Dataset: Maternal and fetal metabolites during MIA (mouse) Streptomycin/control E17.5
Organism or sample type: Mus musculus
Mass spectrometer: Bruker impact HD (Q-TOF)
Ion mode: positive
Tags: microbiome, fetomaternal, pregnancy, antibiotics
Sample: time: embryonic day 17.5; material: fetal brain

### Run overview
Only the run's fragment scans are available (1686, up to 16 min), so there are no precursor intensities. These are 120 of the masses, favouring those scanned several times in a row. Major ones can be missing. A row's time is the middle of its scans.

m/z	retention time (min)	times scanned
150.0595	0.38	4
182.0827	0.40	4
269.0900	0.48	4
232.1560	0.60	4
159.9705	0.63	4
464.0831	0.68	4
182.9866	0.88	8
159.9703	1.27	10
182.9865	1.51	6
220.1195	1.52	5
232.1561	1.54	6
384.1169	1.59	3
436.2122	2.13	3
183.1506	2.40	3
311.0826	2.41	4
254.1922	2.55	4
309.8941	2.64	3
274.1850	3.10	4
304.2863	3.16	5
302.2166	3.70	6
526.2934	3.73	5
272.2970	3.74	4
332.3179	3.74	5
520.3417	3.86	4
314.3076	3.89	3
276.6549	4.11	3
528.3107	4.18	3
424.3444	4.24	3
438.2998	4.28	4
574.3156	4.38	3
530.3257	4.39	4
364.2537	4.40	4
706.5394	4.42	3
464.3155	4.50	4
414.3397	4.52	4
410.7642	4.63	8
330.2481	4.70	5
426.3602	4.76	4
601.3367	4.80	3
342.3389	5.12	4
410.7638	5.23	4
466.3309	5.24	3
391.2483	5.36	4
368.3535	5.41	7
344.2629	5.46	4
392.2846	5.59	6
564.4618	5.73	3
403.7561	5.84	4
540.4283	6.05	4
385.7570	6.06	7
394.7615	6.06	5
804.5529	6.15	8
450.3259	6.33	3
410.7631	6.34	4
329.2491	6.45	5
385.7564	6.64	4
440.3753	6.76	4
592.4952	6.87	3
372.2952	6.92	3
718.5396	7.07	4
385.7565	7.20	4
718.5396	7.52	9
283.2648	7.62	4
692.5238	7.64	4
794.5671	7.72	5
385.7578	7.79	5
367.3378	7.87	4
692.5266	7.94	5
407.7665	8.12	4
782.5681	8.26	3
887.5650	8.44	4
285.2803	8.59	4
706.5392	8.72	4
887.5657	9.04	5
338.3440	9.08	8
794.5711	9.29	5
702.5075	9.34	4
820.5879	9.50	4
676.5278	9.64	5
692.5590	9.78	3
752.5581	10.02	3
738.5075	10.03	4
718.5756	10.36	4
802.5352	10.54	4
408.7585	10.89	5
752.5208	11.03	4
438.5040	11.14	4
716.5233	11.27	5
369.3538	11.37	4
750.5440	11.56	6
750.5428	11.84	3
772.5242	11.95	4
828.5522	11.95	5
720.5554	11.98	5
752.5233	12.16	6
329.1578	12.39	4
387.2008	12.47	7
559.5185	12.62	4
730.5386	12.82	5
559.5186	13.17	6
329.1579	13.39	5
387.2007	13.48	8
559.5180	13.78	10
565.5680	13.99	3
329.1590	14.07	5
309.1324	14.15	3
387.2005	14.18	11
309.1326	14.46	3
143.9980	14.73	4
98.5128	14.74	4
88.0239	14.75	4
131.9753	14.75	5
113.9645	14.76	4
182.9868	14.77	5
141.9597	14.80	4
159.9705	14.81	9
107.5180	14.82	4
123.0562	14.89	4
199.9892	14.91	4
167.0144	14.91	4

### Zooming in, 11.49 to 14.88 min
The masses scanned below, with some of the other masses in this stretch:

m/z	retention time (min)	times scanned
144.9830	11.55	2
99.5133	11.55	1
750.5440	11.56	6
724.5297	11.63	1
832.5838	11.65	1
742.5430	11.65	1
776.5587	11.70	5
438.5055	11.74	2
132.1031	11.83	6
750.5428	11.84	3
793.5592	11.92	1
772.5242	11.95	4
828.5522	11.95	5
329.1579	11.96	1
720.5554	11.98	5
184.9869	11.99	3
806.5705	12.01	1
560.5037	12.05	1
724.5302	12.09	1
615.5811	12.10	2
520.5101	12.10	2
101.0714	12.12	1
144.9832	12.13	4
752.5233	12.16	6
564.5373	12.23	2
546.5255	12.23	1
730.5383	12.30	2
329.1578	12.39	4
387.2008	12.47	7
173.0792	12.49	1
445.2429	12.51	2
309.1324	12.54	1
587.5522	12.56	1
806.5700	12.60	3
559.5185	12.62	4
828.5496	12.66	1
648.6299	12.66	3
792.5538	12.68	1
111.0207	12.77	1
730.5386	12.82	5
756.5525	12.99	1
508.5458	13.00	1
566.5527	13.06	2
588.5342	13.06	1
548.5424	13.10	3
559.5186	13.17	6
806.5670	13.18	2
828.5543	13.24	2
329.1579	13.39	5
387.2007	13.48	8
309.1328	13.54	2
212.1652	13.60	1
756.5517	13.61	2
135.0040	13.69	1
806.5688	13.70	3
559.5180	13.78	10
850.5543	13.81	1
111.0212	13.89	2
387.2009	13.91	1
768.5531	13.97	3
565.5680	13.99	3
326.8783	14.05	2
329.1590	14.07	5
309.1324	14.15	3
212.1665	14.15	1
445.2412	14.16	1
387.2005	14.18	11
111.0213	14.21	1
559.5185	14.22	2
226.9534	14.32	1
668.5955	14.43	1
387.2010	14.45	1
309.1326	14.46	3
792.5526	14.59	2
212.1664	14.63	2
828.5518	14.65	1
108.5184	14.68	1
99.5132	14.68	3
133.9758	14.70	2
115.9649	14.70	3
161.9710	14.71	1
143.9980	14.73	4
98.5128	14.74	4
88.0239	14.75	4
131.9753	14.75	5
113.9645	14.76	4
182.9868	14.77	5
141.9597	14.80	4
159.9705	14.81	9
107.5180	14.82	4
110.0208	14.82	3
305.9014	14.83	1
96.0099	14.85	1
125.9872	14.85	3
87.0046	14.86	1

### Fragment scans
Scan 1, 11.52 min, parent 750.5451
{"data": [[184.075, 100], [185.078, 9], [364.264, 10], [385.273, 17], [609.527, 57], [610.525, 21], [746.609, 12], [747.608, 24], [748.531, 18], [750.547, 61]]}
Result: Ion formula probably C43H77NO7P+. Class: Glycerophospholipids.
Peak formulas, by exact mass:
- 750.547 C43H77NO7P+ (precursor)
- 184.075 C5H15NO4P+

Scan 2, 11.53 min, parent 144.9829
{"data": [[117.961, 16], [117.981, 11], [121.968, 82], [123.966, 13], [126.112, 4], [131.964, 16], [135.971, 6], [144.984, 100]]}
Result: Reads as inorganic or metal-containing ion.

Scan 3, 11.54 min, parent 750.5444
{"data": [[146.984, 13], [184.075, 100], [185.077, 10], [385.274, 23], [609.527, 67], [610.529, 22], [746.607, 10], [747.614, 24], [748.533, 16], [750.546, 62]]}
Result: Ion formula probably C43H77NO7P+.

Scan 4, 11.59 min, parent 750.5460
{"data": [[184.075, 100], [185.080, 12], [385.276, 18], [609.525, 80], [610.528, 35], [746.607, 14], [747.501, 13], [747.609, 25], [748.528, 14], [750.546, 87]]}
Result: Ion formula probably C43H77NO7P+.

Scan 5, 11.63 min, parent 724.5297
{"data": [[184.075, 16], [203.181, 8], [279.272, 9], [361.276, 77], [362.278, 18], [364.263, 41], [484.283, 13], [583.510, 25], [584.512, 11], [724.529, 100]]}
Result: Composition C41H75NO7P+; not identified further. Class: Glycerophospholipids.
Peak formulas, by exact mass:
- 724.529 C41H75NO7P+ (precursor)
- 583.510 C39H67O3+
- 484.283 C25H43NO6P+
- 361.276 C23H37O3+
- 279.272 C19H35O+
- 203.181 C15H23+

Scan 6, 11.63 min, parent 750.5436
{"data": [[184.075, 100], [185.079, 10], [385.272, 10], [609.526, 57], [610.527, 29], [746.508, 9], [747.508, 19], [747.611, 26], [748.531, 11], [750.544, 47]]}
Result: Ion formula probably C43H77NO7P+. Class: Glycerophospholipids.
Peak formulas, by exact mass:
- 750.544 C43H77NO7P+ (precursor)
- 184.075 C5H15NO4P+

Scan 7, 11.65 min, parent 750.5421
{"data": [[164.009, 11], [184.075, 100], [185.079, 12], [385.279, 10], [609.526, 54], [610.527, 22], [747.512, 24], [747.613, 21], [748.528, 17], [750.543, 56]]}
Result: Ion formula probably C43H77NO7P+.

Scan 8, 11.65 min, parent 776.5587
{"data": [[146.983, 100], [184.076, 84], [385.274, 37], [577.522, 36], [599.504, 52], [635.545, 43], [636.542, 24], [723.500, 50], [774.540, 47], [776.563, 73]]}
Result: Ion formula probably C45H79NO7P+.
Peak formulas, by exact mass:
- 776.563 C45H79NO7P+ (precursor)
- 635.545 C43H71O3+
- 577.522 C37H69O4+

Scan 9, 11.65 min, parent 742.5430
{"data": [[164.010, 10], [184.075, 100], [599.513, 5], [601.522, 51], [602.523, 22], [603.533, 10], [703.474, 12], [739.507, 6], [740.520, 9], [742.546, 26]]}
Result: Composition C41H77NO8P+; not identified further. Class: Glycerophospholipids.
Peak formulas, by exact mass:
- 742.546 C41H77NO8P+ (precursor)
- 601.522 C39H69O4+
- 599.513 C39H67O4+

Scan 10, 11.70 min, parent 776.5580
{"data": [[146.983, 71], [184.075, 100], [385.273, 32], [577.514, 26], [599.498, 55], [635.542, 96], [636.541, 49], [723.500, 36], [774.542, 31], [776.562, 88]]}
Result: Ion formula probably C45H79NO7P+. A better scan would help confirm this.
Peak formulas, by exact mass:
- 776.562 C45H79NO7P+ (precursor)
- 184.075 C5H15NO4P+

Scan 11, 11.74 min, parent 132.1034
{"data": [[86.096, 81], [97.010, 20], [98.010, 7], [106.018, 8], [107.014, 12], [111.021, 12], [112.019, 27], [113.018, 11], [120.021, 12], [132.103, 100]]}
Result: Composition C6H14NO2+; not identified further. A better scan would help confirm this.

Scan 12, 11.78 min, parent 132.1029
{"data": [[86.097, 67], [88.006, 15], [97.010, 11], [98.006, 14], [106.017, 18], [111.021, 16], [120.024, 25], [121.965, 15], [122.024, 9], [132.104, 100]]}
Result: Tentatively Leucine, CC(C)CC(N)C(=O)O or a related isomer (C6H13NO2, [M+H]+).

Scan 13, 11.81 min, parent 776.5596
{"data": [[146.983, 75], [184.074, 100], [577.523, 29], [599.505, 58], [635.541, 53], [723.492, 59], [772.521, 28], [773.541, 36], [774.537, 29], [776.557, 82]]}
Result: Ion formula probably C45H79NO7P+.
Peak formulas, by exact mass:
- 776.557 C45H79NO7P+ (precursor)
- 577.523 C37H69O4+
- 184.074 C5H15NO4P+

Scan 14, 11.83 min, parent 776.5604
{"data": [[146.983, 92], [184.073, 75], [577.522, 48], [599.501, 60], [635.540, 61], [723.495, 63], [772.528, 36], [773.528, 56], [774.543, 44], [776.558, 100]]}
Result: Ion formula probably C45H79NO7P+.

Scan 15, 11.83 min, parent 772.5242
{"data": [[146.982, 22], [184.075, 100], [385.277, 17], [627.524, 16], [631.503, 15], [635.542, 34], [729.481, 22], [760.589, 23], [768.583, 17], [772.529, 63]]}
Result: Composition C43H76NNaO7P+; not identified further. Class: Glycerophospholipids. This ion alone may not settle the call.
Peak formulas, by exact mass:
- 772.529 C43H76NNaO7P+ (precursor)
- 635.542 C41H72NaO3+
- 146.982 C2H5NaO4P+

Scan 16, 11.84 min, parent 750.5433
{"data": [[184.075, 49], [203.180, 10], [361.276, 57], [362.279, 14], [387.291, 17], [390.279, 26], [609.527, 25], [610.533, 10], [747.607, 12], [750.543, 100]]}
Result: Composition C43H77NO7P+; not identified further. Class: Glycerophospholipids.
Peak formulas, by exact mass:
- 750.543 C43H77NO7P+ (precursor)
- 610.533 C37H73NO3P+
- 387.291 C25H39O3+
- 361.276 C23H37O3+
- 203.180 C15H23+
- 184.075 C5H15NO4P+

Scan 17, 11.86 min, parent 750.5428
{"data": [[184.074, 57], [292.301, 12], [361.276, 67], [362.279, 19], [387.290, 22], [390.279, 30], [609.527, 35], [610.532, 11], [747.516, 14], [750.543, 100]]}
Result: Composition C43H77NO7P+; not identified further. Class: Glycerophospholipids.
Peak formulas, by exact mass:
- 750.543 C43H77NO7P+ (precursor)
- 387.290 C25H39O3+
- 361.276 C23H37O3+
- 292.301 C20H38N+
- 184.074 C5H15NO4P+

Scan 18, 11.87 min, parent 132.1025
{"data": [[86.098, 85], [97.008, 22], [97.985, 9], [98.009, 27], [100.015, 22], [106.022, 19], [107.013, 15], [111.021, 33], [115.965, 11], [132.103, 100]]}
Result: Likely formula C6H13NO2 ([M+H]+, ion C6H14NO2+).

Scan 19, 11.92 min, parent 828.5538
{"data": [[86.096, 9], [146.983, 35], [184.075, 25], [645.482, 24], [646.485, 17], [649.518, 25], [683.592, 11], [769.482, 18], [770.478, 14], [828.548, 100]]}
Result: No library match. No formula scored well. Neutral losses: C3H9N to 769.482. By mass alone: 86.096 C5H12N+.

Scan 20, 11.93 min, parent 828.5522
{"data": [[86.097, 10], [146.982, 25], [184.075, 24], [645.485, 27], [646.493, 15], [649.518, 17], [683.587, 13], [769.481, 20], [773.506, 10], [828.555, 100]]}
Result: Likely formula C46H80NO8P ([M+Na]+, ion C46H80NNaO8P+).
Peak formulas, by exact mass:
- 828.555 C46H80NNaO8P+ (precursor)
- 769.481 C43H71NaO8P+ (loss of C3H9N)
- 146.982 C2H5NaO4P+
- 86.097 C5H12N+

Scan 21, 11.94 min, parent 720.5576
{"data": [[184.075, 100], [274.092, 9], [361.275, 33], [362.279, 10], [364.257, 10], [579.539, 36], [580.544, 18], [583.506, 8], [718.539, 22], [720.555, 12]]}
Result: Composition C39H79NO8P+; not identified further.
Peak formulas, by exact mass:
- 720.555 C39H79NO8P+ (precursor)
- 579.539 C37H71O4+
- 361.275 C23H37O3+
- 184.075 C5H15NO4P+

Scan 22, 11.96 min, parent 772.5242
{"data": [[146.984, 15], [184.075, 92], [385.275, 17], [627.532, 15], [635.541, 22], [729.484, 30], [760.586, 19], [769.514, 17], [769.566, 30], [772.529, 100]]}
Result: Ion formula probably C43H76NNaO7P+. Class: Glycerophospholipids. This ion alone may not settle the call.
Peak formulas, by exact mass:
- 772.529 C43H76NNaO7P+ (precursor)
- 729.484 C41H71NaO7P+ (loss of C2H5N)
- 635.541 C41H72NaO3+
- 146.984 C4H4O4P+

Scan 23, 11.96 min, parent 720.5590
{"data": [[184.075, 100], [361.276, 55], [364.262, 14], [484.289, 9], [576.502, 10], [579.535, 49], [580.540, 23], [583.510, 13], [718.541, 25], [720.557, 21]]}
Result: Composition C39H79NO8P+; not identified further.
Peak formulas, by exact mass:
- 720.557 C39H79NO8P+ (precursor)
- 576.502 C36H66NO4+
- 364.262 C18H39NO4P+
- 361.276 C23H37O3+
- 184.075 C5H15NO4P+

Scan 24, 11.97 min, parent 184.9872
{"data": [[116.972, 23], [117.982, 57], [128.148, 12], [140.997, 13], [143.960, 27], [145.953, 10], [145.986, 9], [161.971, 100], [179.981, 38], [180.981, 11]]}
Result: Reads as inorganic or metal-containing ion.

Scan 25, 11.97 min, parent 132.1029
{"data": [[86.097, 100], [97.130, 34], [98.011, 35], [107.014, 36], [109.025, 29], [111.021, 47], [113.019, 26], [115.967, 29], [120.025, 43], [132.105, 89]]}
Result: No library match. No formula scored well. Neutral losses: CH2O2 to 86.097. By mass alone: 86.097 C5H12N+. Possible markers: 86.097 (leucine or isoleucine immonium).

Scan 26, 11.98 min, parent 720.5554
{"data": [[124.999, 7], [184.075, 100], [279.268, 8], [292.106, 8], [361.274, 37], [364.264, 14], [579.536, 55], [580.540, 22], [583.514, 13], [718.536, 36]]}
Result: Composition C39H79NO8P+; not identified further. Class: Glycerophospholipids.
Peak formulas, by exact mass:
- 579.536 C37H71O4+
- 361.274 C23H37O3+
- 279.268 C19H35O+
- 184.075 C5H15NO4P+

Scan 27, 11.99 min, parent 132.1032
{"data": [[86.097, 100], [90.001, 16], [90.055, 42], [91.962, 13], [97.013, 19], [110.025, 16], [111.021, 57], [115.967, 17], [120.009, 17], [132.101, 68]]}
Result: Likely formula C6H13NO2 ([M+H]+, ion C6H14NO2+).

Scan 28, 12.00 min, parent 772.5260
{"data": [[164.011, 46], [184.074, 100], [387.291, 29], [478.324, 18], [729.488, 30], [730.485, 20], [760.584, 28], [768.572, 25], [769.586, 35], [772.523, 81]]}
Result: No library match. No formula scored well. Neutral losses: C3H6 to 730.485.

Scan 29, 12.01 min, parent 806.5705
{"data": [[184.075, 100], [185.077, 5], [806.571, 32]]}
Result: Elutes with scan 20, and together they fit one molecule, C46H80NO8P, as [M+Na]+ there and [M+H]+ here. [M+H]+ of PC 38:6, C46H80NO8P.
Peak formulas, by exact mass:
- 806.571 C46H81NO8P+ (precursor)
- 184.075 C5H15NO4P+

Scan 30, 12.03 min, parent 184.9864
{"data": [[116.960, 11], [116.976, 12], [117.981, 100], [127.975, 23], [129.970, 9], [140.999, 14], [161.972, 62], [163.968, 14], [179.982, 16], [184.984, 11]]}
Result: Reads as inorganic or metal-containing ion.

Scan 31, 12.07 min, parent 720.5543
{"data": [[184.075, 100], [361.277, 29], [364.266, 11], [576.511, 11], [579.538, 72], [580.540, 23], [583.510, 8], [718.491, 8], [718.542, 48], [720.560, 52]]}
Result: Composition C39H79NO8P+; not identified further. Class: Glycerophospholipids.
Peak formulas, by exact mass:
- 720.560 C39H79NO8P+ (precursor)
- 579.538 C37H71O4+
- 576.511 C33H71NO4P+
- 361.277 C23H37O3+
- 184.075 C5H15NO4P+

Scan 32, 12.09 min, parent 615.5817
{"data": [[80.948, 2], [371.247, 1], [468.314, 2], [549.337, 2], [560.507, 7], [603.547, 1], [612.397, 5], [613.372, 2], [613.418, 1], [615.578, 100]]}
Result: Composition C38H76N2NaO2+; not identified further. This ion alone may not settle the call.

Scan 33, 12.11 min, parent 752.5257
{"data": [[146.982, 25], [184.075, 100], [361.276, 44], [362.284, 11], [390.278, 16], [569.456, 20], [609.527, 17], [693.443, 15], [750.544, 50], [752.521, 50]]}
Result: Probably PC 34:5, C42H74NO8P, as [M+H]+.
Peak formulas, by exact mass:
- 752.521 C42H75NO8P+ (precursor)
- 609.527 C41H69O3+
- 390.278 C20H41NO4P+
- 361.276 C23H37O3+
- 184.075 C5H15NO4P+

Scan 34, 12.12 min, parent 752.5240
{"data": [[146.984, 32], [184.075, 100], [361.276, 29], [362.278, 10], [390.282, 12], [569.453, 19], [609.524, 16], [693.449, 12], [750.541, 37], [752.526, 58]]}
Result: Probably PC 34:5, C42H74NO8P, as [M+H]+.
Peak formulas, by exact mass:
- 752.526 C42H75NO8P+ (precursor)
- 693.449 C39H66O8P+ (loss of C3H9N)
- 361.276 C23H37O3+
- 184.075 C5H15NO4P+
- 146.984 C4H4O4P+

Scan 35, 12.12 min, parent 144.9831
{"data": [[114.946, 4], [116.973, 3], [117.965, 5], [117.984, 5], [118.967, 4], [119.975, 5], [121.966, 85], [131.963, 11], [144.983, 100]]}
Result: Reads as inorganic or metal-containing ion. A better scan would help confirm this.

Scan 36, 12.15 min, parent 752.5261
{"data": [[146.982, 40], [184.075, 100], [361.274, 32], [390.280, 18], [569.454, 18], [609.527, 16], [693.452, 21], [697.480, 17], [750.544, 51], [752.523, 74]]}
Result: Probably PC 34:5, C42H74NO8P, as [M+H]+.
Peak formulas, by exact mass:
- 752.523 C42H75NO8P+ (precursor)
- 697.480 C39H70O8P+ (loss of C3H5N)
- 693.452 C39H66O8P+ (loss of C3H9N)
- 609.527 C41H69O3+
- 361.274 C23H37O3+
- 184.075 C5H15NO4P+

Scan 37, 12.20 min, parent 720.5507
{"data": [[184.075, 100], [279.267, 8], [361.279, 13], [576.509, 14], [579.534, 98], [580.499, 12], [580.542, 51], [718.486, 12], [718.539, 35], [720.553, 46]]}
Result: Ion formula probably C39H79NO8P+.
Peak formulas, by exact mass:
- 720.553 C39H79NO8P+ (precursor)
- 580.499 C35H66NO5+
- 184.075 C5H15NO4P+

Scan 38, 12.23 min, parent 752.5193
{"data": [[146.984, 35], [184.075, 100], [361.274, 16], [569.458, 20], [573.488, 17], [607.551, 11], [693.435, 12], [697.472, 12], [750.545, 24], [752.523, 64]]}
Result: Composition C40H76NNaO8P+; not identified further. Class: Glycerophospholipids. This ion alone may not settle the call.
Peak formulas, by exact mass:
- 752.523 C40H76NNaO8P+ (precursor)
- 146.984 C2H5NaO4P+

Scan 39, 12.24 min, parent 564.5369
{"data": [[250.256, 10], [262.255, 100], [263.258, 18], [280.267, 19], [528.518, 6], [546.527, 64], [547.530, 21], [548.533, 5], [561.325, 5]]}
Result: Likely formula C36H69NO3 ([M+H]+, ion C36H70NO3+).
Peak formulas, by exact mass:
- 546.527 C36H68NO2+ (loss of H2O)
- 528.518 C36H66NO+ (loss of 2 H2O)
- 280.267 C18H34NO+
- 262.255 C18H32N+
- 250.256 C17H32N+

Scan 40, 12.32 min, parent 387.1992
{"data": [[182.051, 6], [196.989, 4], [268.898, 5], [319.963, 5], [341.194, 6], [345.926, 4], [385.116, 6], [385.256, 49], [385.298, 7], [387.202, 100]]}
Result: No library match. No formula scored well. Neutral losses: CH2O2 to 341.194.

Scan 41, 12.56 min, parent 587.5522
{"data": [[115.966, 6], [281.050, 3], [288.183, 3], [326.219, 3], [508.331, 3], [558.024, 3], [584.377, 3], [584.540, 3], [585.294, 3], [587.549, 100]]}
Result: Ion formula probably C36H72N2NaO2+. This ion alone may not settle the call.

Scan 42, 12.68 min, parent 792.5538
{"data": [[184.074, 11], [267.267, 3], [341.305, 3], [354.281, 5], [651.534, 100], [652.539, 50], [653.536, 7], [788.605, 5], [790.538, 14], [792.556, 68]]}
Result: Composition C45H79NO8P+; not identified further. Class: Glycerophospholipids.
Peak formulas, by exact mass:
- 792.556 C45H79NO8P+ (precursor)
- 184.074 C5H15NO4P+

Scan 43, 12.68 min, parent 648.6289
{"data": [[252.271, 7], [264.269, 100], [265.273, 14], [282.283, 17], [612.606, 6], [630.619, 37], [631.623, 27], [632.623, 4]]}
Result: Lipid: Cer 18:1;O2/24:1 (C42H81NO3, [M+H]+).
Peak formulas, by exact mass:
- 630.619 C42H80NO2+ (loss of H2O)
- 282.283 C18H36NO+
- 264.269 C18H34N+
- 252.271 C17H34N+

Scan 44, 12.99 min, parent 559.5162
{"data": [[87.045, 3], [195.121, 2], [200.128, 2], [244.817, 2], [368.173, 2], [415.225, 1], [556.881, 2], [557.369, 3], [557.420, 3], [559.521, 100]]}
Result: Ion formula probably C34H68N2NaO2+. This ion alone may not settle the call.

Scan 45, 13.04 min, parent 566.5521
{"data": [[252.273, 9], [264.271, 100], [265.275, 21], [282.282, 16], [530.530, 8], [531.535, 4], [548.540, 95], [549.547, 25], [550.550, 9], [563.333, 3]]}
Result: Cer 18:1;O2/18:0, C36H71NO3, [M+H]+; ceramide by its class-specific fragments.
Peak formulas, by exact mass:
- 548.540 C36H70NO2+ (loss of H2O)
- 530.530 C36H68NO+ (loss of 2 H2O)
- 282.282 C18H36NO+
- 264.271 C18H34N+
- 252.273 C17H34N+

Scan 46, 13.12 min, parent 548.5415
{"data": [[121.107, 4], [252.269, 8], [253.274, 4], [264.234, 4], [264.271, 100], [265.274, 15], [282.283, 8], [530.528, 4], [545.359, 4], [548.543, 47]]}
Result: Elutes with scan 45, and together they fit one molecule, C36H71NO3, as [M+H]+ there and [M+H-H2O]+ here. That would make the ion C36H70NO2+.
Peak formulas, by exact mass:
- 548.543 C36H70NO2+ (precursor)
- 282.283 C18H36NO+
- 264.271 C18H34N+
- 252.269 C17H34N+

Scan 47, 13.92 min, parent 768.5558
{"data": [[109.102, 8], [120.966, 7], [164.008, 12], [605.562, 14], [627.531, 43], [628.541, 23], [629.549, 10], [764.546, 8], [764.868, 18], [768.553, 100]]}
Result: Composition C43H79NO8P+; not identified further. Class: Glycerophospholipids.
Peak formulas, by exact mass:
- 768.553 C43H79NO8P+ (precursor)
- 109.102 C8H13+

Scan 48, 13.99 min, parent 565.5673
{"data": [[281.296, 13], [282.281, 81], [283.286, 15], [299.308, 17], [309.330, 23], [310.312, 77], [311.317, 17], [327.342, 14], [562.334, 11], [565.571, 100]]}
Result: Likely formula C36H72N2O2 ([M+H]+, ion C36H73N2O2+).
Chance of each structure for C36H72N2O2 [M+H]+:
- 52% N-[2-(hexadecanoylamino)ethyl]octadecanamide, CCCCCCCCCCCCCCCCCC(=O)NCCNC(=O)CCCCCCCCCCCCCCC
- 48% something else
Peak formulas, by exact mass:
- 565.571 C36H73N2O2+ (precursor)
- 327.342 C20H43N2O+
- 310.312 C20H40NO+
- 309.330 C20H41N2+
- 299.308 C18H39N2O+
- 282.281 C18H36NO+
- 281.296 C18H37N2+

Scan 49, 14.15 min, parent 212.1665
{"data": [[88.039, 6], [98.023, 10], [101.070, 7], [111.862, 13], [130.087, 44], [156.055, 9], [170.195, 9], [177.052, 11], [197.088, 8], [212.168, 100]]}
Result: Likely formula C12H21NO2 ([M+H]+, ion C12H22NO2+). A better scan would help confirm this.
Peak formulas, by exact mass:
- 212.168 C12H22NO2+ (precursor)
- 130.087 C6H12NO2+ (loss of C6H10)
- 98.023 C4H4NO2+
- 88.039 C3H6NO2+

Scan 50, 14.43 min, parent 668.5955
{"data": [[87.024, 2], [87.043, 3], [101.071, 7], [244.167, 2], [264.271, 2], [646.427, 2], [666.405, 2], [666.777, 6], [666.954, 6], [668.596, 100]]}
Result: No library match. No formula scored well. By mass alone: 101.071 C4H9N2O+, 87.043 C4H7O2+.

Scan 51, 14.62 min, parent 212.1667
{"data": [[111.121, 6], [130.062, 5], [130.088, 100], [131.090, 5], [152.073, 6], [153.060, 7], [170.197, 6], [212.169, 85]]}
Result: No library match. Candidate ion formulas, none certain: C12H22NO2+ 0.19.

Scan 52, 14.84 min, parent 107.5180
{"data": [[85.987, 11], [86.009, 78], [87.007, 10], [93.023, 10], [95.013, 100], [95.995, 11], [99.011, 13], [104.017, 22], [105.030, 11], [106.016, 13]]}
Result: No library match. No formula scored well.

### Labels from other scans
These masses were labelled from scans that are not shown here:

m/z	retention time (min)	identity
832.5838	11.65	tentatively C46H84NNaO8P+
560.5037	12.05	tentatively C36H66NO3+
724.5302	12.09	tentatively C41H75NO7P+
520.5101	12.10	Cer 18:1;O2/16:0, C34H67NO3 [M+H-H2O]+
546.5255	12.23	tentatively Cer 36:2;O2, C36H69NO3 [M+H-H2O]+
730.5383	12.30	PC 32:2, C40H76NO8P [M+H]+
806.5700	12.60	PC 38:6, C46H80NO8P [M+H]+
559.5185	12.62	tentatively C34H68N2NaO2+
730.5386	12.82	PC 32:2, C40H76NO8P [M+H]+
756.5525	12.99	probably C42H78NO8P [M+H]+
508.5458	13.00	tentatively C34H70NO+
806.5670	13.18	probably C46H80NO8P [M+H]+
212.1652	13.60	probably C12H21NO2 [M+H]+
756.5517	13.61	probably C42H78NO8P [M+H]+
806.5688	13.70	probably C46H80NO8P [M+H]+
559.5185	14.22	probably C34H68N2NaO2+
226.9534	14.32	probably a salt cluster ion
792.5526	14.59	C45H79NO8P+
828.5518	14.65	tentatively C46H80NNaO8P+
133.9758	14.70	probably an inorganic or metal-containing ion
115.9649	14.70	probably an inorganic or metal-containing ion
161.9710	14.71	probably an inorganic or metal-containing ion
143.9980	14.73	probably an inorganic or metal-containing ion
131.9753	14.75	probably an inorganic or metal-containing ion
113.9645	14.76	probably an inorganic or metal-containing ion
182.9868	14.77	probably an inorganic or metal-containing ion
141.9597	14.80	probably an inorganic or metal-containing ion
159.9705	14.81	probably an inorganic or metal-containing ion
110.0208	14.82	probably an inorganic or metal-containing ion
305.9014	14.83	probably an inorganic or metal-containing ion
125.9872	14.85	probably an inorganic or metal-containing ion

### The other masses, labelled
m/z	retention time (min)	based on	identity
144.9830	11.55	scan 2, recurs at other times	probably an inorganic or metal-containing ion (perhaps background, or a peak's tail)
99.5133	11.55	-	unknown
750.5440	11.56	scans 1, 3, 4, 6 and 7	tentatively C43H77NO7P+
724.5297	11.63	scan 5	C41H75NO7P+
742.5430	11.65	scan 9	C41H77NO8P+
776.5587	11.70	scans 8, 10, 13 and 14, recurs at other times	tentatively C45H79NO7P+ (perhaps background, or a peak's tail)
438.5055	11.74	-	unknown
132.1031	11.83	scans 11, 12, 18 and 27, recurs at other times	tentatively Leucine or an isomer, C6H13NO2 [M+H]+ (perhaps background, or a peak's tail)
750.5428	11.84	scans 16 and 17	C43H77NO7P+
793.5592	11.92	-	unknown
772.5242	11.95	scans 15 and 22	probably C43H76NNaO7P+
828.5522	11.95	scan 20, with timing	probably [M+Na]+ of the molecule that gives 806.5705 (PC 38:6)
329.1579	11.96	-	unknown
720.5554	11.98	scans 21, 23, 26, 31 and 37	C39H79NO8P+
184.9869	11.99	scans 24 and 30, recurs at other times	probably an inorganic or metal-containing ion (perhaps background, or a peak's tail)
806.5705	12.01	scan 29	PC 38:6, C46H80NO8P [M+H]+
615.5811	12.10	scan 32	probably C38H76N2NaO2+
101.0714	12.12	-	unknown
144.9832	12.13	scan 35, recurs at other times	probably an inorganic or metal-containing ion (perhaps background, or a peak's tail)
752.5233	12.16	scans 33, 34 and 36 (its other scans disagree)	likely PC 34:5, C42H74NO8P [M+H]+
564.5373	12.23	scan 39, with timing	probably [M+H]+ of the molecule that gives 546.5255 (tentatively Cer 36:2;O2)
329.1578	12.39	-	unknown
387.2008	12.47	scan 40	unknown
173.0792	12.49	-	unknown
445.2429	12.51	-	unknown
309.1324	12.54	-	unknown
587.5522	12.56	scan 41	tentatively C36H72N2NaO2+
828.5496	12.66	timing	probably [M+Na]+ of the molecule that gives 806.5700 (PC 38:6)
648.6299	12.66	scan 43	Cer 18:1;O2/24:1, C42H81NO3 [M+H]+
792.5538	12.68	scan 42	C45H79NO8P+
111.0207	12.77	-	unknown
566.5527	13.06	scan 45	Cer 18:1;O2/18:0, C36H71NO3 [M+H]+
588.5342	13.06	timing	probably [M+Na]+ of the molecule that gives 566.5527 (Cer 18:1;O2/18:0)
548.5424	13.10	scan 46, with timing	probably [M+H-H2O]+ of the molecule that gives 566.5527 (Cer 18:1;O2/18:0)
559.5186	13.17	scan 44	tentatively C34H68N2NaO2+
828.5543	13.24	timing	probably [M+Na]+ of the molecule that gives 806.5670 (C46H80NO8P)
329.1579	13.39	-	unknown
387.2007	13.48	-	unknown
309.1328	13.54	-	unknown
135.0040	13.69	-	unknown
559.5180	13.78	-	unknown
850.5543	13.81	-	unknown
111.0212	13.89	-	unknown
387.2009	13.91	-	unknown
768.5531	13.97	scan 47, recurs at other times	C43H79NO8P+ (perhaps background, or a peak's tail)
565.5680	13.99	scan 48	probably C36H72N2O2 [M+H]+
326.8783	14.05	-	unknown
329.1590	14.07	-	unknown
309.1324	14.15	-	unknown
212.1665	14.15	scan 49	probably C12H21NO2 [M+H]+
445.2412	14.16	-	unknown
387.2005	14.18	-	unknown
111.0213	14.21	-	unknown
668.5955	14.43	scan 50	unknown
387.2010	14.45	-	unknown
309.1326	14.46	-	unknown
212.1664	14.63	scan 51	unknown
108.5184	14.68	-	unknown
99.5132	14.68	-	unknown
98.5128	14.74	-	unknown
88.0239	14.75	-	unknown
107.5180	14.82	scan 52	unknown
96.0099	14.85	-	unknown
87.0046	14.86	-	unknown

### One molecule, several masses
- At 12.01 min, 2 masses probably come from one molecule, PC 38:6 (C46H80NO8P): 806.5705 [M+H]+ and 828.5522 [M+Na]+.
- At 12.23 min, 2 masses probably come from one molecule, tentatively Cer 36:2;O2 (C36H69NO3): 546.5255 [M+H-H2O]+ and 564.5373 [M+H]+.
- At 12.60 min, 2 masses probably come from one molecule, PC 38:6 (C46H80NO8P): 806.5700 [M+H]+ and 828.5496 [M+Na]+.
- At 13.06 min, 3 masses probably come from one molecule, Cer 18:1;O2/18:0 (C36H71NO3): 566.5527 [M+H]+, 588.5342 [M+Na]+ and 548.5424 [M+H-H2O]+.
- At 13.18 min, 2 masses probably come from one molecule, C46H80NO8P: 806.5670 [M+H]+ and 828.5543 [M+Na]+.